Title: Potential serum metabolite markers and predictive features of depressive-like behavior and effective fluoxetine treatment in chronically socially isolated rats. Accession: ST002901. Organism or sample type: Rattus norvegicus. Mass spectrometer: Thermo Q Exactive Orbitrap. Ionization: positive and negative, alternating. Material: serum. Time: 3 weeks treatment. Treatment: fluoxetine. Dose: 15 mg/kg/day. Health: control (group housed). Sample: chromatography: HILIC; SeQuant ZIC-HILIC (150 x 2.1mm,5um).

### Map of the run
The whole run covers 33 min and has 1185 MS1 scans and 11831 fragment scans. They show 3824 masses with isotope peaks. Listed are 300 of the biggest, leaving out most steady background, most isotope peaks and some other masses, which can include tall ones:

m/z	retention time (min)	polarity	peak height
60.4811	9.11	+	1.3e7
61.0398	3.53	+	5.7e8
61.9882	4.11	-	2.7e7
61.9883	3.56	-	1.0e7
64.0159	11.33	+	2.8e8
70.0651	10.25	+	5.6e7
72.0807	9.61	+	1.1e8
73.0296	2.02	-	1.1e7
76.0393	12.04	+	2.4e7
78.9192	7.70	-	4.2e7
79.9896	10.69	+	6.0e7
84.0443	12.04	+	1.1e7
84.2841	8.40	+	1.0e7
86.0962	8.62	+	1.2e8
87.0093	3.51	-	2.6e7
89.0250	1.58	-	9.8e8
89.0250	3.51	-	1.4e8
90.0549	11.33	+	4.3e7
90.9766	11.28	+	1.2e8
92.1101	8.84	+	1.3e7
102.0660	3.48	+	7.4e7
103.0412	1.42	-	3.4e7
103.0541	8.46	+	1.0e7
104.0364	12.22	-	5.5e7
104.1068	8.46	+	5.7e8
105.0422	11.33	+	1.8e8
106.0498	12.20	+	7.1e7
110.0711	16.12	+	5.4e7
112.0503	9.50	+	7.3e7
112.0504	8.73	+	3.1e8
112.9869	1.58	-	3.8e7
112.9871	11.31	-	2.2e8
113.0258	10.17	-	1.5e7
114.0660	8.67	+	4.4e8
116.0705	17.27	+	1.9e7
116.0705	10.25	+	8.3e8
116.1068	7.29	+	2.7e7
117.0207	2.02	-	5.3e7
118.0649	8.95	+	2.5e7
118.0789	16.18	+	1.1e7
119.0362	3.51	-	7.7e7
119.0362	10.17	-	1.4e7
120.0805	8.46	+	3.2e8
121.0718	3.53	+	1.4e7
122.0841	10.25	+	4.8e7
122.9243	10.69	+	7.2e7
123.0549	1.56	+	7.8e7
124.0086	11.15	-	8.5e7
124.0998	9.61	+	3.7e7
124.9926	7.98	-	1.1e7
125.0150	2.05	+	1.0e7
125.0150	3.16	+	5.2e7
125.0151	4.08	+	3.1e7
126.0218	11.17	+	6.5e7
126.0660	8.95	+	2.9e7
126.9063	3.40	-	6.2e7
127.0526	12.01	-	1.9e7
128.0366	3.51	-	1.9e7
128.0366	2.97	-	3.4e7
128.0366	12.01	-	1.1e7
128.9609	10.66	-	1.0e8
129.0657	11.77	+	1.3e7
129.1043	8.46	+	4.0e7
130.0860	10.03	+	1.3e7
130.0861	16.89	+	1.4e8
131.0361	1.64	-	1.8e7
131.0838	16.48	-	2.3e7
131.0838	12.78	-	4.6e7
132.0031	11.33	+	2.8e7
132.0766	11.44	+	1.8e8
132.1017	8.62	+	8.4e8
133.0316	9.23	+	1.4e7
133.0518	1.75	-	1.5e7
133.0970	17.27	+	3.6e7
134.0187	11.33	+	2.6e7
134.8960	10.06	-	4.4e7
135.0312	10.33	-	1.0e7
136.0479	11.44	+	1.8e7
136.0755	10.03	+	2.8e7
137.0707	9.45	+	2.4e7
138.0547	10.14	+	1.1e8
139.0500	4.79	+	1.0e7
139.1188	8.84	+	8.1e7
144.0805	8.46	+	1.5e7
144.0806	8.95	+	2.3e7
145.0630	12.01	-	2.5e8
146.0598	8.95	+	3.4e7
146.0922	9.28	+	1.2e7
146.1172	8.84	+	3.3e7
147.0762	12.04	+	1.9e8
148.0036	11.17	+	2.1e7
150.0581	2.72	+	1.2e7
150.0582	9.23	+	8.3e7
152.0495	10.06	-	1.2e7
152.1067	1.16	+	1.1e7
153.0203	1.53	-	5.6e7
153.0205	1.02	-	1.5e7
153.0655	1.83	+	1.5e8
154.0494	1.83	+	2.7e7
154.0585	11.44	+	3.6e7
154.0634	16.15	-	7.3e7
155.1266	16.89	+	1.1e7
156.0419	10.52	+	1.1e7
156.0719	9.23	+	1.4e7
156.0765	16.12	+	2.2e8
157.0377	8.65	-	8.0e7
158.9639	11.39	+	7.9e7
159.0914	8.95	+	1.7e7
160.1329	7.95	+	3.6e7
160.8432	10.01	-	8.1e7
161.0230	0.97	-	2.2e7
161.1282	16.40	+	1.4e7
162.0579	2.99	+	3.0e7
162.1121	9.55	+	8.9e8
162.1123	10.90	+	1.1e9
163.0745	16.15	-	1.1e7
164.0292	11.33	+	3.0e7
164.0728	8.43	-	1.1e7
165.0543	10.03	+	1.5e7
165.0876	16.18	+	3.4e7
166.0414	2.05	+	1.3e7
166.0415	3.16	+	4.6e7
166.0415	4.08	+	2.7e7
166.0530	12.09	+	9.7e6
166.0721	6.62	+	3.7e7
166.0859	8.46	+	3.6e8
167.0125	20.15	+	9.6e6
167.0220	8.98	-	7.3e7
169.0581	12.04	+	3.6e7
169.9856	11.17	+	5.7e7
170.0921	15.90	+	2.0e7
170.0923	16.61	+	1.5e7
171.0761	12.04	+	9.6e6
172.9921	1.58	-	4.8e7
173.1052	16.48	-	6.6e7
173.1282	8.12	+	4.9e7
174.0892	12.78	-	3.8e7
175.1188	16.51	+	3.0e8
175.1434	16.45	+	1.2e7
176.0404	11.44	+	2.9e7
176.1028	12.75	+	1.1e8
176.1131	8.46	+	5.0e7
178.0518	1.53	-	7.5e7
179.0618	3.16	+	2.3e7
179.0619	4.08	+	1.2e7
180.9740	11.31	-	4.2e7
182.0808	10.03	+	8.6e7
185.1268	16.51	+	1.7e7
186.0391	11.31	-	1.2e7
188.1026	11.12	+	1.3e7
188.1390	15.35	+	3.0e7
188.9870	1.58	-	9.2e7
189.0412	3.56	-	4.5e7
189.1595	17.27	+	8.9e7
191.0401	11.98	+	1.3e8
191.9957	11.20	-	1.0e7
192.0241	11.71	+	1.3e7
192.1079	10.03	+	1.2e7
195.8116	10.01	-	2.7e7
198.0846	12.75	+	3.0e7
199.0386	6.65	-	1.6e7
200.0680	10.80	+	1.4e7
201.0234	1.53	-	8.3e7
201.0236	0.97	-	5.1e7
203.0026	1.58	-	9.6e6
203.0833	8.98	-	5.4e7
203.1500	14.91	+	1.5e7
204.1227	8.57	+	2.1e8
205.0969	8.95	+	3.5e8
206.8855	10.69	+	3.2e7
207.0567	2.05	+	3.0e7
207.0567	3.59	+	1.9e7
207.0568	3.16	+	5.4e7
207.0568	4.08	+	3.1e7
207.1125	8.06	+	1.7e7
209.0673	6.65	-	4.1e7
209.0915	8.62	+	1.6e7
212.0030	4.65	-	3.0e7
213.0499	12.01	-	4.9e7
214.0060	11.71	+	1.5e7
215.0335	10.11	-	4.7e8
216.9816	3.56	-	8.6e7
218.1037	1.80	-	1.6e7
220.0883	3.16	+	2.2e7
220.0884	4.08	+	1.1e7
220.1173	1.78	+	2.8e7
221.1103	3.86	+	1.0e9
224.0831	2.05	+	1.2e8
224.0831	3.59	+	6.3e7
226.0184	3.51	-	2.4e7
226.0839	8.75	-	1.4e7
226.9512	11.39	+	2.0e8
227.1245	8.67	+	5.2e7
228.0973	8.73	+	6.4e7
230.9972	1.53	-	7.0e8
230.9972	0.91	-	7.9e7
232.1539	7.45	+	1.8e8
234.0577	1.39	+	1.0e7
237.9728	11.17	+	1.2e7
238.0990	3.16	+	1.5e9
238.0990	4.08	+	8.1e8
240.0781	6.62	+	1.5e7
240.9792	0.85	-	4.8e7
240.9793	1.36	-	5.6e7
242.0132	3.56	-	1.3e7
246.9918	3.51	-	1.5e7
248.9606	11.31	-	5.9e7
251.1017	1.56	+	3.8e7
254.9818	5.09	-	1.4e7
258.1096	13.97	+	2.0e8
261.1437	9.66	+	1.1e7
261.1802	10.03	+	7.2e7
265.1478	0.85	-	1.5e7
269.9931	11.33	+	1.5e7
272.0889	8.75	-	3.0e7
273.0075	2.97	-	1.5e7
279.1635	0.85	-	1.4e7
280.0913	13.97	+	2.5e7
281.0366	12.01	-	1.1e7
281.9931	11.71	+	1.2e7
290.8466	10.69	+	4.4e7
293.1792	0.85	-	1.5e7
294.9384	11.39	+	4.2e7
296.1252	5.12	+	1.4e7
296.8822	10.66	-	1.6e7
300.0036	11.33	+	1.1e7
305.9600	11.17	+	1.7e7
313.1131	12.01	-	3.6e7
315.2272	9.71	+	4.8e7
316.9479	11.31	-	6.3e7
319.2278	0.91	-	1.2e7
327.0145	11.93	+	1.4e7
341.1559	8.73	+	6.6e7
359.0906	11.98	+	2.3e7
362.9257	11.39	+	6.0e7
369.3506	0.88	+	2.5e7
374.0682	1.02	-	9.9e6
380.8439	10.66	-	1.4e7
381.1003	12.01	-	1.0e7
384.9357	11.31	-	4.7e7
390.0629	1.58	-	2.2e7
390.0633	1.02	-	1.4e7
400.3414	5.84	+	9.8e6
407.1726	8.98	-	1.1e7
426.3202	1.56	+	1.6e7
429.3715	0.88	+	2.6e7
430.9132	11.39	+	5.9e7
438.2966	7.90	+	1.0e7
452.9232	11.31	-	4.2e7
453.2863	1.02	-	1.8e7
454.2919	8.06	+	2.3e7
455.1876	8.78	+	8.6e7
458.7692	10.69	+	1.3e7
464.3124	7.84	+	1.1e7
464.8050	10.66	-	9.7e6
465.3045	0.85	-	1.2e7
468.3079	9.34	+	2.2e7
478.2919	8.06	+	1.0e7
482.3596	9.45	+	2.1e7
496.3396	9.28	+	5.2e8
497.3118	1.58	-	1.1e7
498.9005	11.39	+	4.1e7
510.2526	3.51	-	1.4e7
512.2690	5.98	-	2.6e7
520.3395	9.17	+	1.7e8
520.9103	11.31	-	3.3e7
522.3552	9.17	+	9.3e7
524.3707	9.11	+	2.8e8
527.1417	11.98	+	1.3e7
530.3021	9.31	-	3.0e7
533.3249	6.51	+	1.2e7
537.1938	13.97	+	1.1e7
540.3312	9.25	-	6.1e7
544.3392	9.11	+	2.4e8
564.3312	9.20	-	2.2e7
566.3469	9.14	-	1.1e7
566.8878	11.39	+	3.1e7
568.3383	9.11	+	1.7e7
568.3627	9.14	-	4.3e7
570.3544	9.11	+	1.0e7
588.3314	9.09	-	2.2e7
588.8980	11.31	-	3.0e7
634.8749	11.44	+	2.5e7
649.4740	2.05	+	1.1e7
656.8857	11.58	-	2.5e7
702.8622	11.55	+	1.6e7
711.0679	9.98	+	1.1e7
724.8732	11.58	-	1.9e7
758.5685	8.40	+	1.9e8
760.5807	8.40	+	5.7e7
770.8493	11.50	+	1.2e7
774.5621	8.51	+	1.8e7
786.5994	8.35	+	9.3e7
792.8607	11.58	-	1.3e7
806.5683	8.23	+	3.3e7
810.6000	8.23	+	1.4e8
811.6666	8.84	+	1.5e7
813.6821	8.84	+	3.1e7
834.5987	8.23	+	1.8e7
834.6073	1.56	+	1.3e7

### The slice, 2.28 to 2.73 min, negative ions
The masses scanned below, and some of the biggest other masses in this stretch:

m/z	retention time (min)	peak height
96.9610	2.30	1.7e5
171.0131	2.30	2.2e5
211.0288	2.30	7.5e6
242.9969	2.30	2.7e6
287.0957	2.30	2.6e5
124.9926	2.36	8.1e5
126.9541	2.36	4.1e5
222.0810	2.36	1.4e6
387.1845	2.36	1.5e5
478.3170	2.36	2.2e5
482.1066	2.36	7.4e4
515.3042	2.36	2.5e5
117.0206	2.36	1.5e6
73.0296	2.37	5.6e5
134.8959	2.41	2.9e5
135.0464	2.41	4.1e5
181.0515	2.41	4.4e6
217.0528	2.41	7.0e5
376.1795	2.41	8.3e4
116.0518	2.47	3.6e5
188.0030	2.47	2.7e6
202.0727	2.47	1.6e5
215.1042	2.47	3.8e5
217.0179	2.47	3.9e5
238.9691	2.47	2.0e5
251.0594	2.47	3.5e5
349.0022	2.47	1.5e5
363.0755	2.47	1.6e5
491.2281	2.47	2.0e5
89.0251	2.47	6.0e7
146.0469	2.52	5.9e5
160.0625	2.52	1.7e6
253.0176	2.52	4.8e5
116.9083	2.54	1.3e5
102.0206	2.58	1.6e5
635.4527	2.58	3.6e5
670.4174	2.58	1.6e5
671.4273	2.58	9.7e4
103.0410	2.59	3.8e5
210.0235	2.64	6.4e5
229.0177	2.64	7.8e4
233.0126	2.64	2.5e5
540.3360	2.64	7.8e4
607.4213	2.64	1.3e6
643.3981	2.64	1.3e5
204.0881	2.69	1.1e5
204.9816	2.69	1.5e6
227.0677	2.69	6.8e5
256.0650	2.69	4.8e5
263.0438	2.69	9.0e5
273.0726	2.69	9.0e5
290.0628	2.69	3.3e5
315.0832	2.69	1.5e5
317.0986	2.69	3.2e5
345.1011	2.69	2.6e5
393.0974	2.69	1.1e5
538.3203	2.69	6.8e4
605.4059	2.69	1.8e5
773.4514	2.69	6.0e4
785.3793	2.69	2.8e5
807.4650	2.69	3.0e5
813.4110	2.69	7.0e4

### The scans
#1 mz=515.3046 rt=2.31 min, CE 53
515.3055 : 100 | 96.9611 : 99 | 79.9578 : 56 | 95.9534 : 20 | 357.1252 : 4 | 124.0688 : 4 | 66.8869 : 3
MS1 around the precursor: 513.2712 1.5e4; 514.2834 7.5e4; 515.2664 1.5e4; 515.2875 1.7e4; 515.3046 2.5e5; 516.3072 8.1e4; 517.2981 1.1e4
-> Ion C27H47O7S-, likely [M-H]- of C27H48O7S; structure open. Confidence 0.77. Likely class: Steroids and steroid derivatives.
Peaks:
  515.3055 C27H47O7S- (precursor)
  96.9611 HO4S-
Chance of each structure for C27H48O7S [M-H]-:
  CC(C)C(CCC(C)C1CC(O)C2C3CC(O)C4CC(O)CCC4(C)C3CCC12C)OS(=O)(=O)O (0.05)
  CC(CCCC(C)C1CCC2C3C(O)CC4C(O)C(O)CCC4(C)C3CCC12C)COS(=O)(=O)O (0.04)
  CC(CCCC(C)C1CCC2C1(C)CCC1C3(C)CCC(O)CC3CC(O)C12O)COS(=O)(=O)O (0.04)
  CC(CO)CCCC(C)C1CCC2C3C(O)CC4C(O)C(OS(=O)(=O)O)CCC4(C)C3CCC12C (0.03)
  not listed (0.84)

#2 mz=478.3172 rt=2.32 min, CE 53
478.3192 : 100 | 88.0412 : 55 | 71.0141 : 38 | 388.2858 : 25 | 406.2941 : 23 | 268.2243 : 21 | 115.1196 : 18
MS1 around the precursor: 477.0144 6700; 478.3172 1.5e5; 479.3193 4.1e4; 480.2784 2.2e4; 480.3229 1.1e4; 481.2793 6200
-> [M-H]- of C27H45NO6; a weak lead is CC(CCC(=O)NCCC(=O)O)C1CCC2C3C(O)CC4CC(O)CCC4(C)C3CC(O)C12C or something close to it. Confidence 0.52. Likely class: Steroids and steroid derivatives.
Peaks:
  478.3192 C27H44NO6- (precursor)
  388.2858 C24H38NO3-
  88.0412 C3H6NO2-
  71.0141 C3H3O2-
Chance of each structure for C27H45NO6 [M-H]-:
  CC(CCC(=O)NCCC(=O)O)C1CCC2C3C(O)CC4CC(O)CCC4(C)C3CC(O)C12C (0.35)
  CC(CCC(=O)NCCC(=O)O)C1CCC2C3C(O)C(O)C4CC(O)CCC4(C)C3CCC12C (in silico) (0.05)
  not listed (0.60)

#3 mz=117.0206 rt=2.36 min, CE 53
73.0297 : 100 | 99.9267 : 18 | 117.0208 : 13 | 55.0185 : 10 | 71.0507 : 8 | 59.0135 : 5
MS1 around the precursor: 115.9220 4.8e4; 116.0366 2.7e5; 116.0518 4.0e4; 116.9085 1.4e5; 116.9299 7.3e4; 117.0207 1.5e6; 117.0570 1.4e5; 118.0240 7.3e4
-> Unknown.

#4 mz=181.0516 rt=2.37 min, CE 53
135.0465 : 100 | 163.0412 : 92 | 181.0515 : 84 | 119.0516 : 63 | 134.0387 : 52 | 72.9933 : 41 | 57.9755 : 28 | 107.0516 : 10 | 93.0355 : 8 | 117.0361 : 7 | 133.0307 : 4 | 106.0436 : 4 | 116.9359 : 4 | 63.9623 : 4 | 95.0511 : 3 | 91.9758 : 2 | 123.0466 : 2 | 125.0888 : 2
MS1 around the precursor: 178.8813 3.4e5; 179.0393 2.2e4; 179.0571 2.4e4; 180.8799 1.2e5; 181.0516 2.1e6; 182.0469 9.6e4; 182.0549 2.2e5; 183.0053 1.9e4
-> Precursor loses H2O to 163.0412, CH2O2 to 135.0465.

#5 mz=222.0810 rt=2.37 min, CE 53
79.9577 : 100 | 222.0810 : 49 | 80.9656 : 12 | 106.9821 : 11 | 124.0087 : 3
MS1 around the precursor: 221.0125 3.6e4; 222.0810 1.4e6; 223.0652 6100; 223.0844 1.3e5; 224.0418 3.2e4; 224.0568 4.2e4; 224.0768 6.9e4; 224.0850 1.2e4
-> Reads as inorganic or metal-containing ion. Confidence 0.80.

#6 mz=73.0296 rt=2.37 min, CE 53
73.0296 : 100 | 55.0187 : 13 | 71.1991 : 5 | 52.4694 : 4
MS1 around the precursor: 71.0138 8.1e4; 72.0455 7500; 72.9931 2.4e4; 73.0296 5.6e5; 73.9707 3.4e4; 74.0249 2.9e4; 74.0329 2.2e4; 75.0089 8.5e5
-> Tentative composition C3H5O2-. This scan alone may not settle the call. Confidence 0.75.
Peaks:
  73.0296 C3H5O2- (precursor)
  55.0187 C3H3O-
Chance of each structure for C3H6O2 [M-H]-:
  propionate, CCC(=O)O (0.30)
  Hydroxyacetone, CC(=O)CO (0.06)
  Lactaldehyde, CC(O)C=O (0.03)
  not listed (0.61)

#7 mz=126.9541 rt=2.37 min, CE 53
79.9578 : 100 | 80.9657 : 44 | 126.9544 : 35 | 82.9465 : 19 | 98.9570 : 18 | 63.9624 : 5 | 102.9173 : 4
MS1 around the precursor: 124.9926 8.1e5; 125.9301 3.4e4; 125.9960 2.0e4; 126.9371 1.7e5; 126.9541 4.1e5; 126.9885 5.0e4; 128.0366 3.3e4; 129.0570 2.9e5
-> Reads as inorganic or metal-containing ion. Confidence 0.80.

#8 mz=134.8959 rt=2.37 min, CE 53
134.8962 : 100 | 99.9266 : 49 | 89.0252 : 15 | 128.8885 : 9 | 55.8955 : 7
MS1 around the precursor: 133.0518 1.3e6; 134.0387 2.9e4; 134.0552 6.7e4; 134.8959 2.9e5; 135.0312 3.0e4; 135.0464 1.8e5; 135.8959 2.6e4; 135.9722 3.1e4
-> Reads as inorganic or metal-containing ion. Confidence 0.65.

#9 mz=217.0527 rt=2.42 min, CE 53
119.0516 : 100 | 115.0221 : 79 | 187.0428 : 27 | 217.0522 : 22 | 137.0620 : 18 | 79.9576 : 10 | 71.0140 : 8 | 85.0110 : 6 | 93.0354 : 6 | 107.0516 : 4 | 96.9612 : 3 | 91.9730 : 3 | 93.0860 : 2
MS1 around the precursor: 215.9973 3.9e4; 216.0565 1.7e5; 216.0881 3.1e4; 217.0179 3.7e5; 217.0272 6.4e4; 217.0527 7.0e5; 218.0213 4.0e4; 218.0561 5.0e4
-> Precursor loses CH2O to 187.0428.

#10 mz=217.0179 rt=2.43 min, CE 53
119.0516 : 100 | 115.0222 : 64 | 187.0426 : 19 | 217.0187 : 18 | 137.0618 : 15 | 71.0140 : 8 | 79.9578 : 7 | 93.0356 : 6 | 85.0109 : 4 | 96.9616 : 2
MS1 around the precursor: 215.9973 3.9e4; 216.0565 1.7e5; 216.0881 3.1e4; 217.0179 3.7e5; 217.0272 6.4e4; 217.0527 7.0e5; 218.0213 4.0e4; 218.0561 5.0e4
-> Ion C8H9O5S-, likely [M-H]- of C8H10O5S; structure open. Confidence 0.72. Likely class: Organic sulfuric acids and derivatives. The spectrum may be mixed.
Peaks:
  217.0187 C8H9O5S- (precursor)
  137.0618 C8H9O2-
  119.0516 C8H7O-
  115.0222 C5H7OS-
  93.0356 C6H5O-
  71.0140 C3H3O2-
Chance of each structure for C8H10O5S [M-H]-:
  [4-(1-hydroxyethyl)phenyl] hydrogen sulfate, CC(O)c1ccc(OS(=O)(=O)O)cc1 (in silico) (0.09)
  Tyrosol 4-sulfate, O=S(=O)(O)Oc1ccc(CCO)cc1 (0.07)
  not listed (0.84)

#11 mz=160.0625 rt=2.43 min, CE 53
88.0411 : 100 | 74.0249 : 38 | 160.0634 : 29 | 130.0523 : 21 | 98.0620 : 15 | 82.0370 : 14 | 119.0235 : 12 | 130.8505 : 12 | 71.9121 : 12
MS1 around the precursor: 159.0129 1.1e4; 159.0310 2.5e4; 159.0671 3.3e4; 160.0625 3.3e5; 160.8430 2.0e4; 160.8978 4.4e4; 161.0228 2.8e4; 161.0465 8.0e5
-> Ion C6H10NO4-, likely [M-H]- of C6H11NO4; structure open. Confidence 0.71.
Peaks:
  160.0634 C6H10NO4- (precursor)
  130.0523 C5H8NO3-
  98.0620 C5H8NO-
  88.0411 C3H6NO2-
  74.0249 C2H4NO2-

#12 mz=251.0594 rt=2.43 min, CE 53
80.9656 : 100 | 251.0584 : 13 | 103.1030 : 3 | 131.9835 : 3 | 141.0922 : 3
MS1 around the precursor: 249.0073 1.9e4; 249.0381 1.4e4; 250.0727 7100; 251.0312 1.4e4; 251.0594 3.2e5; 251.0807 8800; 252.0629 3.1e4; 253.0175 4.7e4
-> Tentative composition C9H15O6S-. Confidence 0.86.
Peaks:
  251.0584 C9H15O6S- (precursor)
  80.9656 HO3S-
Chance of each structure for C9H16O6S [M-H]-:
  hydroxy-(4-methoxycarbonylcyclohexyl)methanesulfonic acid, COC(=O)C1CCC(C(O)S(=O)(=O)O)CC1 (0.12)
  not listed (0.88)

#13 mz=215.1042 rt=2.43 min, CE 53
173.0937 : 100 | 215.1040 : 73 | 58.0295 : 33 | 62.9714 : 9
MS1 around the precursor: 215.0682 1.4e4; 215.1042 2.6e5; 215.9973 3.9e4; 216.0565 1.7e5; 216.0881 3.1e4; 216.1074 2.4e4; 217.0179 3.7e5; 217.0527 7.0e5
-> Ion C9H15N2O4-, likely [M-H]- of C9H16N2O4; structure open. Confidence 0.89.
Peaks:
  215.1040 C9H15N2O4- (precursor)
  173.0937 C7H13N2O3-
  58.0295 C2H4NO-
Chance of each structure for C9H16N2O4 [M-H]-:
  2,5-Bis(acetylamino)pentanoic acid, CC(=O)NCCCC(NC(C)=O)C(=O)O (0.14)
  not listed (0.86)

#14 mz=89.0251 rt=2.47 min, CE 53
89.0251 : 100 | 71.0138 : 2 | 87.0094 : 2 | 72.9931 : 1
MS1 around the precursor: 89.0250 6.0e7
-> Ion C3H5O3-, likely [M-H]- of C3H6O3; structure open. Confidence 0.84.
Peaks:
  89.0251 C3H5O3- (precursor)
  72.9931 C2HO3-
  71.0138 C3H3O2-
Chance of each structure for C3H6O3 [M-H]-:
  Lactic acid, CC(O)C(=O)O (0.12)
  1,1-dihydroxypropan-2-one, CC(=O)C(O)O (0.08)
  Dihydroxyacetone, O=C(CO)CO (0.06)
  prop-2-ene-1,1,2-triol, C=C(O)C(O)O (0.05)
  3,3-dihydroxypropanal, O=CCC(O)O (0.04)
  not listed (0.65)

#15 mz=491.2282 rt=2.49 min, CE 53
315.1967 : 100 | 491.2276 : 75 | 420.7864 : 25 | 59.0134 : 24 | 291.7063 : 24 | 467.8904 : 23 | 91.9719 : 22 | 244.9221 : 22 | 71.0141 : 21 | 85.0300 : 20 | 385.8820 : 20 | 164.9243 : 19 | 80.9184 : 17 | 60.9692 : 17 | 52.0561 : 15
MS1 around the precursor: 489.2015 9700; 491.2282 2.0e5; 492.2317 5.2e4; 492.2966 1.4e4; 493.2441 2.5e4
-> Tentative composition C26H35O9-. This scan alone may not settle the call.

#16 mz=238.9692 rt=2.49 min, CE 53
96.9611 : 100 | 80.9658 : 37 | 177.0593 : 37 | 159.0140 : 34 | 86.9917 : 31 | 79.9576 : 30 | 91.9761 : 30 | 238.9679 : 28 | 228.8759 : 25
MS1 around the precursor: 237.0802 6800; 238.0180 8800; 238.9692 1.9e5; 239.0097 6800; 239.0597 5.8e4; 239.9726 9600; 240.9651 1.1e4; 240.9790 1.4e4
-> Ion C6H7O6S2-, likely [M-H]- of C6H8O6S2; structure open. This scan alone may not settle the call. Confidence 0.87.
Peaks:
  238.9679 C6H7O6S2- (precursor)
  96.9611 HO4S-
  86.9917 C3H3OS-
  80.9658 HO3S-

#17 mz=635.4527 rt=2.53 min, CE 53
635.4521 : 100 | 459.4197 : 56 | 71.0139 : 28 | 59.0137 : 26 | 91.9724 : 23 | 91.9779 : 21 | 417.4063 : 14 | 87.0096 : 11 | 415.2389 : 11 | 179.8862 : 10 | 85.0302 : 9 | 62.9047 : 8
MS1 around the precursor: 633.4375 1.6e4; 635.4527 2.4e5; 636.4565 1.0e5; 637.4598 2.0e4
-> Tentative composition C37H63O8-.

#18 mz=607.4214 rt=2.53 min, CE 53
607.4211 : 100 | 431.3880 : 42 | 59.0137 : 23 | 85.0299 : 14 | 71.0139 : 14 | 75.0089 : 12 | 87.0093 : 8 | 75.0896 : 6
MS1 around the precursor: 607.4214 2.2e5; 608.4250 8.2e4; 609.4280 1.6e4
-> Ion C35H59O8-, likely [M-H]- of C35H60O8; structure open. Confidence 0.89.
Peaks:
  607.4211 C35H59O8- (precursor)
  87.0093 C3H3O3-
  85.0299 C4H5O2-
  75.0089 C2H3O3-
  71.0139 C3H3O2-
  59.0137 C2H3O2-
Chance of each structure for C35H60O8 [M-H]-:
  CCCCCCCCCCCCCCCCCCCCCCCc1cc(O)cc(OC2OC(C(=O)O)C(O)C(O)C2O)c1 (in silico) (0.19)
  CCCCCCCCCCCCCCCCCCCCCCCc1cc(O)cc(OC(=O)C2OC(O)C(O)C(O)C2O)c1 (in silico) (0.03)
  not listed (0.78)

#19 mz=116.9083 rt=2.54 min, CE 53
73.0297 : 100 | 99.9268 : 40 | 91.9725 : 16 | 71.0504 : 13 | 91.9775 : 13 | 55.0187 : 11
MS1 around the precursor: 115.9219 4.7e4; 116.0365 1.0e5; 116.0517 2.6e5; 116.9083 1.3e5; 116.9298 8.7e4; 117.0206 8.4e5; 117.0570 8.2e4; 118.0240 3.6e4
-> Unknown. The spectrum may be mixed.

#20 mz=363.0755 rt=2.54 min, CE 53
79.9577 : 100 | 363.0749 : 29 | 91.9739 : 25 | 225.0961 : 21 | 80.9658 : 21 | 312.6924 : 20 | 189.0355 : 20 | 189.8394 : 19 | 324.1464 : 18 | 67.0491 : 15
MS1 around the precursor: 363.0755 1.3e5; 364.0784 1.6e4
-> Reads as inorganic or metal-containing ion. Confidence 0.65.

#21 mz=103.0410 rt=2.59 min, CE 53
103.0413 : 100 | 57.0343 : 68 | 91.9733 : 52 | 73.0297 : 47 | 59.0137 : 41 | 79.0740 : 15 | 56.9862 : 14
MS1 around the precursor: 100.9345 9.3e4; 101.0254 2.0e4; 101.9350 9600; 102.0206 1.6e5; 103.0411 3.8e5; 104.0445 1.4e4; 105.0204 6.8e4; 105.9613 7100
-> Unknown.

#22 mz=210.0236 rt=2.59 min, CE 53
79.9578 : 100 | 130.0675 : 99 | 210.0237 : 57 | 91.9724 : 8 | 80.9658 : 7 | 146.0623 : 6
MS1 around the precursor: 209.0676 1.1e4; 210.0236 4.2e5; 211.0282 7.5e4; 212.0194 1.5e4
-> Ion C9H8NO3S-, likely [M-H]- of C9H9NO3S; structure open. Confidence 0.87.
Peaks:
  210.0237 C9H8NO3S- (precursor)
  146.0623 C9H8NO-
  130.0675 C9H8N-
  80.9658 HO3S-
Chance of each structure for C9H9NO3S [M-H]-:
  5-methyl-1H-indole-3-sulfonic acid, Cc1ccc2[nH]cc(S(=O)(=O)O)c2c1 (0.16)
  2-methyl-1H-indole-3-sulfonic acid, Cc1[nH]c2ccccc2c1S(=O)(=O)O (0.03)
  not listed (0.81)

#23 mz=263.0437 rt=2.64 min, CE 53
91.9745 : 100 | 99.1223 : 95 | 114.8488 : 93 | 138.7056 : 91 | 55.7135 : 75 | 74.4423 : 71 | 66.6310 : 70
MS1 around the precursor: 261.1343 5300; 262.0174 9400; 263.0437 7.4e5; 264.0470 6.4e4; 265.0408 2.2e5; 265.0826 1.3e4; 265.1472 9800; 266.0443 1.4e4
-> Tentative composition C9H12ClN2O5-. Another ion of the same compound would help confirm this. Much of the strong signal is not assigned to this ion.

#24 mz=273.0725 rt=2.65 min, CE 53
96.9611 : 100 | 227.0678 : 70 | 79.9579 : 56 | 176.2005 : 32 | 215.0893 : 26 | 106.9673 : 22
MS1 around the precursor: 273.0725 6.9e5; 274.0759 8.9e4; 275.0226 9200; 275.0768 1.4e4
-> Elutes with scan 23, and the two masses fit one molecule, C9H12N2O5, as [M+Cl]- there and [M+HCOO]- here. Going by this scan only: Reads as inorganic or metal-containing ion. Confidence 0.80.

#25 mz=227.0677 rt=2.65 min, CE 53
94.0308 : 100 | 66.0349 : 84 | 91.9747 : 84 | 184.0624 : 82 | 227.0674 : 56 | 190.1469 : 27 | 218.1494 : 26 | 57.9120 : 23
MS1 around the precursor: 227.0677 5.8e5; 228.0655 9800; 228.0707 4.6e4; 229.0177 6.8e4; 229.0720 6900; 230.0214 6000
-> Appears at about the same time as scan 23, and the two masses fit one molecule, C9H12N2O5, as [M+Cl]- there and [M-H]- here. [M-H]- of C9H12N2O5; a weak lead is deoxyuridine, O=c1ccn(C2CC(O)C(CO)O2)c(=O)[nH]1 or something close to it. Confidence 0.66.
Peaks:
  227.0674 C9H11N2O5- (precursor)
  184.0624 C8H10NO4-
  94.0308 C5H4NO-
  66.0349 C4H4N-
Chance of each structure for C9H12N2O5 [M-H]-:
  deoxyuridine, O=c1ccn(C2CC(O)C(CO)O2)c(=O)[nH]1 (0.26)
  O=c1ccn(C2COC(CO)C2O)c(=O)[nH]1 (0.04)
  not listed (0.70)

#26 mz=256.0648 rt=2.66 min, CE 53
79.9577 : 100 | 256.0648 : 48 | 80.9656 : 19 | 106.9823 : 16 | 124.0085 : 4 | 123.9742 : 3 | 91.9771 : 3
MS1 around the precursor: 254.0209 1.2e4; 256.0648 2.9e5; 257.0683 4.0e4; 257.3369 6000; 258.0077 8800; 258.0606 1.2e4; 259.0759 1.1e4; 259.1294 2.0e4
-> Probably not a sample metabolite as such: calcium adduct ion, CaC13H14NO2-. Confidence 0.59.

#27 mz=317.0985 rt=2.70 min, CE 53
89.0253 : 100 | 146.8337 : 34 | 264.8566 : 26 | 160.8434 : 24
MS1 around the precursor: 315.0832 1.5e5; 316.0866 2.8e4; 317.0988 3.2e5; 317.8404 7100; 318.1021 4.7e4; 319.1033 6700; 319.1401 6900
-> Tentative composition C12H17N2O8-. Confidence 0.59.
Peaks:
  89.0253 C3H5O3-

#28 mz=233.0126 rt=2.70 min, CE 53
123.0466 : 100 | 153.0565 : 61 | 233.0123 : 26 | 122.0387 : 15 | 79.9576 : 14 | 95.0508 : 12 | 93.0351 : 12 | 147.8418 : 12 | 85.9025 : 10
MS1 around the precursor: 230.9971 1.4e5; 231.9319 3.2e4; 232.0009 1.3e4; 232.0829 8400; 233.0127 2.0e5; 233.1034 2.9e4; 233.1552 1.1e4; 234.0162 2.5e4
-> Ion C8H9O6S-, likely [M-H]- of C8H10O6S; structure open. Confidence 0.92. Likely class: Organic sulfuric acids and derivatives.
Peaks:
  233.0123 C8H9O6S- (precursor)
  153.0565 C8H9O3-
  122.0387 C7H6O2-•
  95.0508 C6H7O-
  93.0351 C6H5O-
Chance of each structure for C8H10O6S [M-H]-:
  Hydroxy Tyrosol 4-Sulfate, O=S(=O)(O)Oc1ccc(CCO)cc1O (0.12)
  Hydroxytyrosol 3'-sulfate, O=S(=O)(O)Oc1cc(CCO)ccc1O (0.06)
  O=S(=O)(O)Oc1cccc(CCO)c1O (in silico) (0.03)
  O=S(=O)(O)Oc1c(O)cccc1CCO (in silico) (0.03)
  not listed (0.76)

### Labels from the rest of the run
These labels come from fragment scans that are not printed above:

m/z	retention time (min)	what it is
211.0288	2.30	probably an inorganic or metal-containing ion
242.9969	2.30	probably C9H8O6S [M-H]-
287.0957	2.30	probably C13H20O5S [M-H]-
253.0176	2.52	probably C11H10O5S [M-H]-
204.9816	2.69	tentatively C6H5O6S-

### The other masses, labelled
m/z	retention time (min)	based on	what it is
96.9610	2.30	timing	probably an in-source fragment of the molecule that gives 515.3042 (C27H48O7S)
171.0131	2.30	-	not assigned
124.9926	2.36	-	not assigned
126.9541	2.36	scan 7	probably an inorganic or metal-containing ion
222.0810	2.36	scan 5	probably an inorganic or metal-containing ion
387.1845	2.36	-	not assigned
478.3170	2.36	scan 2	tentatively CC(CCC(=O)NCCC(=O)O)C1CCC2C3C(O)CC4CC(O)CCC4(C)C3CC(O)C12C or an isomer, C27H45NO6 [M-H]-
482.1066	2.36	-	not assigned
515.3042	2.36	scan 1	probably C27H48O7S [M-H]-
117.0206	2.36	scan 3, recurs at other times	not assigned (perhaps background, or a peak's tail)
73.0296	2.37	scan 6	tentatively C3H5O2-
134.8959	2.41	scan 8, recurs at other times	probably an inorganic or metal-containing ion (perhaps background, or a peak's tail)
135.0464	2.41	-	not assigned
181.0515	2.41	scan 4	not assigned
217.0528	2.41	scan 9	not assigned
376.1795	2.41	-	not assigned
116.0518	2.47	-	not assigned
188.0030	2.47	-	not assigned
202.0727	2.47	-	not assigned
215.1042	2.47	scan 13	probably C9H16N2O4 [M-H]-
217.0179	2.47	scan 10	probably C8H10O5S [M-H]- (the spectrum may be mixed)
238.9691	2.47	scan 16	probably C6H8O6S2 [M-H]-
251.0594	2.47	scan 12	tentatively C9H15O6S-
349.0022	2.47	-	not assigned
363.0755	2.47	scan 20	probably an inorganic or metal-containing ion
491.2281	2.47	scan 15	tentatively C26H35O9-
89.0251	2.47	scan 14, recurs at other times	probably C3H6O3 [M-H]- (perhaps background, or a peak's tail)
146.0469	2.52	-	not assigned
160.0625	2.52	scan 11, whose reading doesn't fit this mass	not assigned
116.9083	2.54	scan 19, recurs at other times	not assigned (perhaps background, or a peak's tail)
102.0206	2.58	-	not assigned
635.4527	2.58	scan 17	tentatively C37H63O8-
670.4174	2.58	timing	probably [M+NO3]- of the molecule that gives 607.4213 (C35H60O8)
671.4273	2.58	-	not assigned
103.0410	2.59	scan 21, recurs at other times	not assigned (perhaps background, or a peak's tail)
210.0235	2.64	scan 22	probably C9H9NO3S [M-H]-
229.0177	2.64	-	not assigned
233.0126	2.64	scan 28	probably C8H10O6S [M-H]-
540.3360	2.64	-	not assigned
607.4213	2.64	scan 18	probably C35H60O8 [M-H]-
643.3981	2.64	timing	probably [M+Cl]- of the molecule that gives 607.4213 (C35H60O8)
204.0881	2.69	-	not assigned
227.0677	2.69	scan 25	tentatively deoxyuridine or an isomer, C9H12N2O5 [M-H]-
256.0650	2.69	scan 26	probably a calcium adduct ion
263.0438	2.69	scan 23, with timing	probably [M+Cl]- of the molecule that gives 227.0677 (tentatively deoxyuridine or an isomer)
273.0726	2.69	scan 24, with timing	probably [M+HCOO]- of the molecule that gives 227.0677 (tentatively deoxyuridine or an isomer)
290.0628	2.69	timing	probably [M+NO3]- of the molecule that gives 227.0677 (tentatively deoxyuridine or an isomer)
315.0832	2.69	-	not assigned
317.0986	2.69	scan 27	tentatively C12H17N2O8-
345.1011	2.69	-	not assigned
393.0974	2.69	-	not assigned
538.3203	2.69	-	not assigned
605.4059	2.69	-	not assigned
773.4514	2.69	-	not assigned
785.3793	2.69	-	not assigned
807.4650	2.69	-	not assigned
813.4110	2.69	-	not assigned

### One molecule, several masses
- At 2.36 min, 2 masses probably come from one molecule, C27H48O7S: 515.3042 [M-H]- and 96.9610 fragment.
- At 2.64 min, 3 masses probably come from one molecule, C35H60O8: 607.4213 [M-H]-, 643.3981 [M+Cl]- and 670.4174 [M+NO3]-.
- At 2.69 min, 4 masses probably come from one molecule, tentatively deoxyuridine or an isomer (C9H12N2O5): 227.0677 [M-H]-, 273.0726 [M+HCOO]-, 263.0438 [M+Cl]- and 290.0628 [M+NO3]-.